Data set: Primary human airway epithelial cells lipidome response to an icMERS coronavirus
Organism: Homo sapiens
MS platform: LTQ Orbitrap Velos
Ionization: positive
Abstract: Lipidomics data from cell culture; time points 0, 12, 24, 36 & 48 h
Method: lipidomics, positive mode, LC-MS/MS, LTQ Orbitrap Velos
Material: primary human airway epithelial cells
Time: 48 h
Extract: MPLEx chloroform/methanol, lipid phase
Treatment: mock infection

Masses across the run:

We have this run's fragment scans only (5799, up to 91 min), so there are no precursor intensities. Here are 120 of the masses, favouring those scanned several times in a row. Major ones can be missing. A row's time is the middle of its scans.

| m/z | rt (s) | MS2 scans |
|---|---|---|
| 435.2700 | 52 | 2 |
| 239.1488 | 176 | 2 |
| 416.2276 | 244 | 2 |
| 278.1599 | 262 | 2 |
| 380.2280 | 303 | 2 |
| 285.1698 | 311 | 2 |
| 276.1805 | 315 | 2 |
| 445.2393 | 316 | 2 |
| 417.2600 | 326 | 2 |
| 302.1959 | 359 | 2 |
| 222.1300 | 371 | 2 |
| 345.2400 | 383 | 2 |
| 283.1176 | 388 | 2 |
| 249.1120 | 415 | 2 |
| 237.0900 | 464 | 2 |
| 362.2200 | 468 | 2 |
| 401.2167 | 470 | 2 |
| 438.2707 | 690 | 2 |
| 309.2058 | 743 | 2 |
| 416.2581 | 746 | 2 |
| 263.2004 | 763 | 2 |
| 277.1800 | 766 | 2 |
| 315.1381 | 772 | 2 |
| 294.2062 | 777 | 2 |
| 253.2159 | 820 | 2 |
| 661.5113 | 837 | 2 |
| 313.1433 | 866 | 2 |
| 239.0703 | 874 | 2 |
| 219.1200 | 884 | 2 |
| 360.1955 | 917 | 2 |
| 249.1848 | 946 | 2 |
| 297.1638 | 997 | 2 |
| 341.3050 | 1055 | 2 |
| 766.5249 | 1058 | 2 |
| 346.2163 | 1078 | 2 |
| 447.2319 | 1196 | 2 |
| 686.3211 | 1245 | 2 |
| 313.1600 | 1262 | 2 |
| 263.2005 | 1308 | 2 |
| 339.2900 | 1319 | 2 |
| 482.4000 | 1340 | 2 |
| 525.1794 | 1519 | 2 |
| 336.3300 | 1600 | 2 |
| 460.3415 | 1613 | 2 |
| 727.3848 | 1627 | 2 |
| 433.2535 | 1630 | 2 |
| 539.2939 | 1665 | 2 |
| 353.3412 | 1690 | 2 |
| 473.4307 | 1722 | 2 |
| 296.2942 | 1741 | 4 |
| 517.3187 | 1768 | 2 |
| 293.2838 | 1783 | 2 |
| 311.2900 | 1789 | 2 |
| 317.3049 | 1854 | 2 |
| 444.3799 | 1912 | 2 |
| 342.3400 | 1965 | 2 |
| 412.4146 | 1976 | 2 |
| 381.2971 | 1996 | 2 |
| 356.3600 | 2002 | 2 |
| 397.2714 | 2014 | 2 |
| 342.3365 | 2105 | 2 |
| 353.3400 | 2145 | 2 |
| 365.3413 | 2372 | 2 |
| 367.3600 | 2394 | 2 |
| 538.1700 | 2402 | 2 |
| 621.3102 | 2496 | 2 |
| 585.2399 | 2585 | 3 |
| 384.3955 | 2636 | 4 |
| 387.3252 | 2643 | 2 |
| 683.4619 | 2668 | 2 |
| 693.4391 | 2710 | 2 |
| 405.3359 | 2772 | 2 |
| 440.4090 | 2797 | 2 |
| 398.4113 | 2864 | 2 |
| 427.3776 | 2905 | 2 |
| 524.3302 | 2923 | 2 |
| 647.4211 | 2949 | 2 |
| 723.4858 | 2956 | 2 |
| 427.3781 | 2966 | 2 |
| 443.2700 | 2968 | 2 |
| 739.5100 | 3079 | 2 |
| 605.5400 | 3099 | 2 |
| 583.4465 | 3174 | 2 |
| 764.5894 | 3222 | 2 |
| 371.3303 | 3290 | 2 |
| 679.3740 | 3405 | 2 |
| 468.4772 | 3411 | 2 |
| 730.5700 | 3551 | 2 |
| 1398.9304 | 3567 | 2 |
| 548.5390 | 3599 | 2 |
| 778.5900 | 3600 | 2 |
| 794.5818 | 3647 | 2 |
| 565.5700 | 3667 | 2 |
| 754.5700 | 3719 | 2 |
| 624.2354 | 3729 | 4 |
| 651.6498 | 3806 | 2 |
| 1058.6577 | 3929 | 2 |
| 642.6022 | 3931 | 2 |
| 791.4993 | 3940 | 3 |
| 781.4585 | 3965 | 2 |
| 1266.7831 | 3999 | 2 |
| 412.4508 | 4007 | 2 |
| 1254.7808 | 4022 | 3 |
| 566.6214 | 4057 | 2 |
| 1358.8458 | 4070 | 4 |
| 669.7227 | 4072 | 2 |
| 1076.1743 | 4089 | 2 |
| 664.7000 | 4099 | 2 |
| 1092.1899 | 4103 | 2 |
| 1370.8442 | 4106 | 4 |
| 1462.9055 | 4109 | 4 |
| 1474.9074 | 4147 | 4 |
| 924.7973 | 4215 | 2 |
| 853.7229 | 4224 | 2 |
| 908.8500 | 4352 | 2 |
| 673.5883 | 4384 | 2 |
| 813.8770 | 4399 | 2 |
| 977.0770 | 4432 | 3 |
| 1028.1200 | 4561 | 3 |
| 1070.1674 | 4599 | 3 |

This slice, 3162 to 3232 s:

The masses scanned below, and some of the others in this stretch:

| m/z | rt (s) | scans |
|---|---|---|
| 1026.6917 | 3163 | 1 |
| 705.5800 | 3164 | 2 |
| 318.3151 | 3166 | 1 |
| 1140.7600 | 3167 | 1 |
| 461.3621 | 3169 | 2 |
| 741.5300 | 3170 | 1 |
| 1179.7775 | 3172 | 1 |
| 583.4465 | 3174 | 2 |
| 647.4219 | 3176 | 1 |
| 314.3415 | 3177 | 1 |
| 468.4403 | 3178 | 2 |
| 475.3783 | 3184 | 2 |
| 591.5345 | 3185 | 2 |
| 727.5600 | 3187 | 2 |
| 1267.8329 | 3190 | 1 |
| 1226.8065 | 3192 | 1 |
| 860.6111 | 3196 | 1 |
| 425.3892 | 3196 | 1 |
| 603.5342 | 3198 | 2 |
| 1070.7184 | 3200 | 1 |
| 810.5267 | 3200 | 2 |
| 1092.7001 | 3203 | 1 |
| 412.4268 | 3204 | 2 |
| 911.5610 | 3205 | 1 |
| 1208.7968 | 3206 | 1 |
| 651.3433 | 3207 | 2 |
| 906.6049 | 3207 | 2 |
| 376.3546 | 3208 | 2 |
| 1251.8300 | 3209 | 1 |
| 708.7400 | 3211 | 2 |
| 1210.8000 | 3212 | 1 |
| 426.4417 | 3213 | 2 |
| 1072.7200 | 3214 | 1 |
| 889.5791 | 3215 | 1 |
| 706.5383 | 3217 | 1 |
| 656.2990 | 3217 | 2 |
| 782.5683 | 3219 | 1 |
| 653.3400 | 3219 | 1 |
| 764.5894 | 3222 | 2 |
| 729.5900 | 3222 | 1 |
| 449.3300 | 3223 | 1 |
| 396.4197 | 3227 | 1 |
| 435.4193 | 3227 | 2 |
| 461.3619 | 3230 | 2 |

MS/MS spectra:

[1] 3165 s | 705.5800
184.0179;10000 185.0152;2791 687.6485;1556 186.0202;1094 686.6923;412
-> Tentative composition C40H82O7P+. A better scan would help confirm this. Some main peaks are unassigned, so the spectrum may be mixed.

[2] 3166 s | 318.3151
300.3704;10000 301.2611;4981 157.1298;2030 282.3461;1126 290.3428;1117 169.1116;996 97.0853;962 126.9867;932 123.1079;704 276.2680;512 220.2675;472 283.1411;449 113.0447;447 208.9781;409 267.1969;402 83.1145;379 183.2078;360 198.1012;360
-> Tentative composition C22H40N+.

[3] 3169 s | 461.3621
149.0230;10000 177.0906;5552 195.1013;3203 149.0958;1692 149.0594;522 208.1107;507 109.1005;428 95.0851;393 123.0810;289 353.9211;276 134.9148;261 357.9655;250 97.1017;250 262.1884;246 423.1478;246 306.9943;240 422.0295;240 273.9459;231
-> Tentative composition C29H49O4+.
Annotated peaks: 109.1005 C8H13+; 149.0230 C8H5O3+; 149.0594 C9H9O2+; 149.0958 C10H13O+; 177.0906 C11H13O2+; 195.1013 C11H15O3+

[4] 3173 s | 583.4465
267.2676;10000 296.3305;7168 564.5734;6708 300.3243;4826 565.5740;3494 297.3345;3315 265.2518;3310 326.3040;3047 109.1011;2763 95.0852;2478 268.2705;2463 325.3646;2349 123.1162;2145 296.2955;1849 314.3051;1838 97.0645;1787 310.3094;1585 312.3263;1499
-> Tentative composition C36H59N2O4+.
Annotated peaks: 95.0852 C7H11+; 97.0645 C6H9O+; 109.1011 C8H13+; 123.1162 C9H15+; 265.2518 C18H33O+; 267.2676 C18H35O+; 296.2955 C19H38NO+; 296.3305 C20H42N+; 300.3243 C19H42NO+; 310.3094 C20H40NO+; 312.3263 C20H42NO+; 314.3051 C19H40NO2+; 326.3040 C20H40NO2+

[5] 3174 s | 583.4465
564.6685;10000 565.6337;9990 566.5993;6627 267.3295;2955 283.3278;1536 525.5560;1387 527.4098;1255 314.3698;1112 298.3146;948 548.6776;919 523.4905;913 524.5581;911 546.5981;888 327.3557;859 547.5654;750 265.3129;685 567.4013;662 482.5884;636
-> Tentative composition C36H59N2O4+. A better scan would help confirm this.

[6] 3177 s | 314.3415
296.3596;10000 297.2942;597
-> Tentative composition C20H44NO+. Some main peaks are unassigned, so the spectrum may be mixed.

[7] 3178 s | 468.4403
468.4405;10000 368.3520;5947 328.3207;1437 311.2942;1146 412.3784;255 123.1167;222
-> Tentatively CCCCCCCCCCCCCCCCCC(=O)OCCN1C(C)(C)CC(O)CC1(C)C or a related isomer (C29H57NO3, [M+H]+).
Annotated peaks: 311.2942 C20H39O2+; 328.3207 C20H42NO2+; 368.3520 C23H46NO2+; 412.3784 C25H50NO3+; 468.4405 precursor

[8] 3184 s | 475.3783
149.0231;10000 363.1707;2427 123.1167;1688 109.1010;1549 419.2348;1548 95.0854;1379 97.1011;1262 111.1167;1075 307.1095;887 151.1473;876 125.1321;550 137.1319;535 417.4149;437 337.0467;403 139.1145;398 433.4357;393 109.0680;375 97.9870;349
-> C30H51O4+; most likely C30H50O4 as [M+H]+. No structure assigned.
Possible structures for C30H50O4 [M+H]+ (probability): Diundecyl phthalate, CCCCCCCCCCCOC(=O)c1ccccc1C(=O)OCCCCCCCCCCC (0.08); 2-docosoxycarbonylbenzoic acid, CCCCCCCCCCCCCCCCCCCCCCOC(=O)c1ccccc1C(=O)O (0.06); other (0.86)
Annotated peaks: 95.0854 C7H11+; 97.1011 C7H13+; 109.1010 C8H13+; 111.1167 C8H15+; 123.1167 C9H15+; 125.1321 C9H17+; 137.1319 C10H17+; 149.0231 C8H5O3+; 151.1473 C11H19+

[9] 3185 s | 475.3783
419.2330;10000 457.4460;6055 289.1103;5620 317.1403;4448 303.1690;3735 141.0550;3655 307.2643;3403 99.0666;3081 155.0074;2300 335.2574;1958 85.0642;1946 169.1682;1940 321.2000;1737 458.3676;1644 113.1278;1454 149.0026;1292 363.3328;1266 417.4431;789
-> Tentative composition C30H51O4+. A better scan would help confirm this. Some main peaks are unassigned, so the spectrum may be mixed.

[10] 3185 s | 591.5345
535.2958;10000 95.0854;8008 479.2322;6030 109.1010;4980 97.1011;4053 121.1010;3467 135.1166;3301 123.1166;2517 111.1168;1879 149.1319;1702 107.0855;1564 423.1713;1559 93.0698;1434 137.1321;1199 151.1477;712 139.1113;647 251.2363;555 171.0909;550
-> Ion formula C38H71O4+; adduct and structure open.
Annotated peaks: 93.0698 C7H9+; 95.0854 C7H11+; 97.1011 C7H13+; 107.0855 C8H11+; 109.1010 C8H13+; 111.1168 C8H15+; 121.1010 C9H13+; 123.1166 C9H15+; 135.1166 C10H15+; 137.1321 C10H17+; 139.1113 C9H15O+; 149.1319 C11H17+; 151.1477 C11H19+; 251.2363 C17H31O+

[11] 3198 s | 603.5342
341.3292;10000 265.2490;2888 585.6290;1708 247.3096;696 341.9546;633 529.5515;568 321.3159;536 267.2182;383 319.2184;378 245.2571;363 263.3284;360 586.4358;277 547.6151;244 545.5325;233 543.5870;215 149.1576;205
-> Ion formula C39H71O4+; adduct and structure open. A better scan would help confirm this. Some main peaks are unassigned, so the spectrum may be mixed.

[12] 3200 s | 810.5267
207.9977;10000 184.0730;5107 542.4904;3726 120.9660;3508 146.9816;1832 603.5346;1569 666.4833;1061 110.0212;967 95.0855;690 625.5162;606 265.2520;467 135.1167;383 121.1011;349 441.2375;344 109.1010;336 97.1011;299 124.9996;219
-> A weak lead: PS 36:2, C42H78NO10P, [M+Na]+.
Annotated peaks: 95.0855 C7H11+; 110.0212 C3H5NNaO2+; 146.9816 C2H5NaO4P+; 207.9977 C3H8NNaO6P+; 265.2520 C18H33O+

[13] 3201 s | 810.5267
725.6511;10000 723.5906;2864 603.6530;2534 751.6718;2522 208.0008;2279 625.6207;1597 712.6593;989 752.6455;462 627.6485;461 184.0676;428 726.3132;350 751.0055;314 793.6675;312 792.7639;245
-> Ion formula C42H78NNaO10P+; adduct and structure open. A better scan would help confirm this. Some main peaks are unassigned, so the spectrum may be mixed.

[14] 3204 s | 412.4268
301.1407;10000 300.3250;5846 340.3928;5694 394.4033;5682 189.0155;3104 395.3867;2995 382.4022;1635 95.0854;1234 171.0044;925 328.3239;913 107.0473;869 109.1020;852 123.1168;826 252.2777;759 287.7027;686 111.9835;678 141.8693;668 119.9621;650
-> By mass alone: 123.1168 C9H15+, 95.0854 C7H11+. Formula: undetermined. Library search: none.

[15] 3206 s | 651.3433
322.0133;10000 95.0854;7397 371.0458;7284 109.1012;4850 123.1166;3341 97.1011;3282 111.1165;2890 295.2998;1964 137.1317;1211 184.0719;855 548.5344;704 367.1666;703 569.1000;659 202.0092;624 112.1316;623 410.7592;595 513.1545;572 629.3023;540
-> By mass alone: 137.1317 C10H17+, 123.1166 C9H15+, 111.1165 C8H15+, 109.1012 C8H13+, 97.1011 C7H13+, 95.0854 C7H11+. Formula: undetermined. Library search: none.

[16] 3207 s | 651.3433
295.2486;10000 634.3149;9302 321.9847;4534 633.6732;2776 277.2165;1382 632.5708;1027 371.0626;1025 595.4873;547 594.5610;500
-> Mass differences fit NH3 to 634.3149. Candidate ion formulas, none certain: C30H56N2O9PS+, score 0.29. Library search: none.

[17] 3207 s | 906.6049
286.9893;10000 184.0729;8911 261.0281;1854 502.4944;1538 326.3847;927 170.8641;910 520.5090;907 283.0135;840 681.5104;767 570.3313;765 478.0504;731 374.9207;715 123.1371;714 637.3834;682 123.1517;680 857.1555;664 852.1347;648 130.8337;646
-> Tentative composition C47H89NO13P+.
Annotated peaks: 184.0729 C5H15NO4P+; 520.5090 C34H66NO2+

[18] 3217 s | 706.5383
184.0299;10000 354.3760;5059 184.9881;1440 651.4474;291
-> A weak lead: PC 30:0, C38H76NO8P, [M+H]+. This ion alone may not settle the call.
Annotated peaks: 184.9881 C6H4NO4P+•

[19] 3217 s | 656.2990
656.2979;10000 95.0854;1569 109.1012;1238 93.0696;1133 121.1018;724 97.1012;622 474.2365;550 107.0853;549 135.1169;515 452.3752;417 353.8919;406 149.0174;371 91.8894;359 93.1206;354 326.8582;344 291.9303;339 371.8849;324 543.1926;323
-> By mass alone: 135.1169 C10H15+, 121.1018 C9H13+, 109.1012 C8H13+, 107.0853 C8H11+, 97.1012 C7H13+, 95.0854 C7H11+, 93.0696 C7H9+. Formula: undetermined. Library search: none.

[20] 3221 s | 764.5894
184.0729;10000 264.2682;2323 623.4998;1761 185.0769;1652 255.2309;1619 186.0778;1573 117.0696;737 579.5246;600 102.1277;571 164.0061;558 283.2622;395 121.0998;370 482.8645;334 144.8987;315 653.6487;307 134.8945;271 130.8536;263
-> By mass alone: 117.0696 C9H9+, 102.1277 C6H16N+. Formula: undetermined. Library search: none.

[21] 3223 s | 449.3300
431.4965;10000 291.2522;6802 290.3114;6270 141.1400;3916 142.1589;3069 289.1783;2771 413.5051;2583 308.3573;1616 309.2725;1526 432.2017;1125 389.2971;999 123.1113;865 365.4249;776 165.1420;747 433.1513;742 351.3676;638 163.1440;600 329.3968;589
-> By mass alone: 163.1440 C7H19N2O2+, 142.1589 C9H20N+. Formula: undetermined. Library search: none.

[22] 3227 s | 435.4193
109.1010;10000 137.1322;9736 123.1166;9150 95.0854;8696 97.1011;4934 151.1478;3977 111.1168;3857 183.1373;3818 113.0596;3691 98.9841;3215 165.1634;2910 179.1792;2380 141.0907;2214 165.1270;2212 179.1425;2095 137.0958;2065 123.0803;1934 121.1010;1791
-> Ion formula C29H55O2+; adduct and structure open.
Annotated peaks: 95.0854 C7H11+; 97.1011 C7H13+; 109.1010 C8H13+; 111.1168 C8H15+; 113.0596 C6H9O2+; 121.1010 C9H13+; 123.0803 C8H11O+; 123.1166 C9H15+; 137.0958 C9H13O+; 137.1322 C10H17+; 141.0907 C8H13O2+; 151.1478 C11H19+; 165.1270 C11H17O+; 165.1634 C12H21+; 179.1425 C12H19O+; 179.1792 C13H23+; 183.1373 C11H19O2+

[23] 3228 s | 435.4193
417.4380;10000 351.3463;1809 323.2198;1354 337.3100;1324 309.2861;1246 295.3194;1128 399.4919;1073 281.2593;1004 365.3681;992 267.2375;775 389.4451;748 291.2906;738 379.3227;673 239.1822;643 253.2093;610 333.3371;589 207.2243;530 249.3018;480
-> Ion formula C29H55O2+; adduct and structure open. A better scan would help confirm this. Some main peaks are unassigned, so the spectrum may be mixed.

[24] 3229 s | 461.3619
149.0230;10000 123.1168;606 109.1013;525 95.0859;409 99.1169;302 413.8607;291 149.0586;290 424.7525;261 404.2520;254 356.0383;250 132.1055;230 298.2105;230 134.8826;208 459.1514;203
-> C29H49O4+; most likely C29H48O4 as [M+H]+. No structure assigned.
Possible structures for C29H48O4 [M+H]+ (probability): 1-O-decyl 2-O-undecyl benzene-1,2-dicarboxylate, CCCCCCCCCCCOC(=O)c1ccccc1C(=O)OCCCCCCCCCC (0.25); CCCCCCCCCCCCCCOC(=O)c1ccccc1C(=O)OC(C(C)C)C(C)C (0.04); 2-O-heptan-2-yl 1-O-tetradecyl benzene-1,2-dicarboxylate, CCCCCCCCCCCCCCOC(=O)c1ccccc1C(=O)OC(C)CCCCC (0.03); 1-O-decyl 2-O-(9-methyldecyl) benzene-1,2-dicarboxylate, CCCCCCCCCCOC(=O)c1ccccc1C(=O)OCCCCCCCCC(C)C (0.03); other (0.65)
Annotated peaks: 95.0859 C7H11+; 109.1013 C8H13+; 123.1168 C9H15+; 149.0230 C8H5O3+

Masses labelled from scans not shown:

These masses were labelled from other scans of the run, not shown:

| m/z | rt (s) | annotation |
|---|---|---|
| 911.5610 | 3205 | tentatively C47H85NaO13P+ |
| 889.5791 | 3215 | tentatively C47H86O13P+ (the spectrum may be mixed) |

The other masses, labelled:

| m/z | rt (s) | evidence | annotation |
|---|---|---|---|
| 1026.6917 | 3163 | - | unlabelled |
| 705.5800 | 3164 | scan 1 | tentatively C40H82O7P+ (the spectrum may be mixed) |
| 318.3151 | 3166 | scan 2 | tentatively C22H40N+ |
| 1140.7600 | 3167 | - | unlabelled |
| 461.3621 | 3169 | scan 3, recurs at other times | tentatively C29H49O4+ (perhaps background, or a peak's tail) |
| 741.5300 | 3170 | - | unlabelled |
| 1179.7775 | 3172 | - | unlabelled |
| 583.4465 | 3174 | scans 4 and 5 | tentatively C36H59N2O4+ |
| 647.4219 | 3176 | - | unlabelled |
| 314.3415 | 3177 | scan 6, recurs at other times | tentatively C20H44NO+ (the spectrum may be mixed) (perhaps background, or a peak's tail) |
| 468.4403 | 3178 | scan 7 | tentatively CCCCCCCCCCCCCCCCCC(=O)OCCN1C(C)(C)CC(O)CC1(C)C or an isomer, C29H57NO3 [M+H]+, usually a lab contaminant |
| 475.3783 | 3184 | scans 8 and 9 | probably C30H50O4 [M+H]+ |
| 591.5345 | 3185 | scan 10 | C38H71O4+ |
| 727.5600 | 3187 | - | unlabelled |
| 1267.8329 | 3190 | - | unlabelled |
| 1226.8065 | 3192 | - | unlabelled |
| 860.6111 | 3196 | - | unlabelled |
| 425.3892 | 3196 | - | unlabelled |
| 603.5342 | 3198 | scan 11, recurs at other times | probably C39H71O4+ (the spectrum may be mixed) (perhaps background, or a peak's tail) |
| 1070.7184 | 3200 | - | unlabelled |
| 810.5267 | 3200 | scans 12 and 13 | tentatively PS 36:2, C42H78NO10P [M+Na]+ |
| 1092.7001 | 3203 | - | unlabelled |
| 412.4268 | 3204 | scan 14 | unlabelled |
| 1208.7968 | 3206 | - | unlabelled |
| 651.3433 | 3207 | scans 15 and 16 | unlabelled |
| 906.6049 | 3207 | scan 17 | tentatively C47H89NO13P+ |
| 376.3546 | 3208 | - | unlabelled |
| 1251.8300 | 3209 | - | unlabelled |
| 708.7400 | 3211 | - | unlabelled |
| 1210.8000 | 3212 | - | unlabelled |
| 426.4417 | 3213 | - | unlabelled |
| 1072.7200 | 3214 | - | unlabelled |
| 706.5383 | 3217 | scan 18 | tentatively PC 30:0, C38H76NO8P [M+H]+ |
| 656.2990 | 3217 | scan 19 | unlabelled |
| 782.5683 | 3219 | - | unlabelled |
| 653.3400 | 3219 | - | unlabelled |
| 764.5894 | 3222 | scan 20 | unlabelled |
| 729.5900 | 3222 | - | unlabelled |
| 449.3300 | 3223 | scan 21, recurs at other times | unlabelled (perhaps background, or a peak's tail) |
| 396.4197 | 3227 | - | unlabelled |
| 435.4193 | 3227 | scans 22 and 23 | C29H55O2+ |
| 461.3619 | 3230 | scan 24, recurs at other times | probably C29H48O4 [M+H]+ (perhaps background, or a peak's tail) |